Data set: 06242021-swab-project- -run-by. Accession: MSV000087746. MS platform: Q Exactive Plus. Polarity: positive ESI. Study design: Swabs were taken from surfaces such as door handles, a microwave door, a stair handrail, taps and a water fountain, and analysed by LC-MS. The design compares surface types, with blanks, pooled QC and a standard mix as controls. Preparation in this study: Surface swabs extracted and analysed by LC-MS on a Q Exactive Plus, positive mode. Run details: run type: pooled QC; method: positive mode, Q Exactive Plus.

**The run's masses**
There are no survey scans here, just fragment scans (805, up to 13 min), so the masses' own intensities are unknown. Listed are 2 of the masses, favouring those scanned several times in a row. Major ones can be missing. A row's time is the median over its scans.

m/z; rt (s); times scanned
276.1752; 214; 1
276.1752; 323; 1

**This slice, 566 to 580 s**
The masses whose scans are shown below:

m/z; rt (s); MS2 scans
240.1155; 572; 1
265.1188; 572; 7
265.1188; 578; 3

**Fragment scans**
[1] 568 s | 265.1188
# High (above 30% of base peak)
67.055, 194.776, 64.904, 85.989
Tentative composition C13H17N2O4+. A better scan would help confirm this.

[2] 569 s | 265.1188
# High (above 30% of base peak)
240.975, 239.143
Tentative composition C13H17N2O4+. A better scan would help confirm this.

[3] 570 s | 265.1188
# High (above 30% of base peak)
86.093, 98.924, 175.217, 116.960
Tentative composition C13H17N2O4+. A better scan would help confirm this.

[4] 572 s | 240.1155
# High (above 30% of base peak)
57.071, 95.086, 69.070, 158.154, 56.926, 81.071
Tentative composition C13H19ClNO+. (p = 0.82).
Peak formulas, by exact mass:
- 57.071: C4H9+
- 69.070: C5H9+
- 81.071: C6H9+
- 95.086: C7H11+

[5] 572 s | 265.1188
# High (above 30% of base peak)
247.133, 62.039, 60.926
The ion is C13H17N2O4+. A better scan would help confirm this.

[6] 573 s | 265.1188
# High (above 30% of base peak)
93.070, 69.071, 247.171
Tentative composition C13H17N2O4+. (p = 0.64).
Peak formulas, by exact mass:
- 69.071: C5H9+
- 93.070: C7H9+

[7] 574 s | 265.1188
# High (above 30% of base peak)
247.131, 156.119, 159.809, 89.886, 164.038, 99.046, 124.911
Tentative composition C13H17N2O4+. A better scan would help confirm this.

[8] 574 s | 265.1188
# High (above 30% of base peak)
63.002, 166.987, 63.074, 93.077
Tentative composition C13H17N2O4+. A better scan would help confirm this.

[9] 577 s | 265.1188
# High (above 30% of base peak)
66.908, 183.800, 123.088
Tentative composition C13H17N2O4+. A better scan would help confirm this.

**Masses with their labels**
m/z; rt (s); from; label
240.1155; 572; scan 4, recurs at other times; tentatively C13H19ClNO+ (perhaps background, or a peak's tail)
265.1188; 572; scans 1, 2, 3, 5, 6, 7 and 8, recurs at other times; tentatively C13H17N2O4+ (perhaps background, or a peak's tail)
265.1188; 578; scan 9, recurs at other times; tentatively C13H17N2O4+ (perhaps background, or a peak's tail)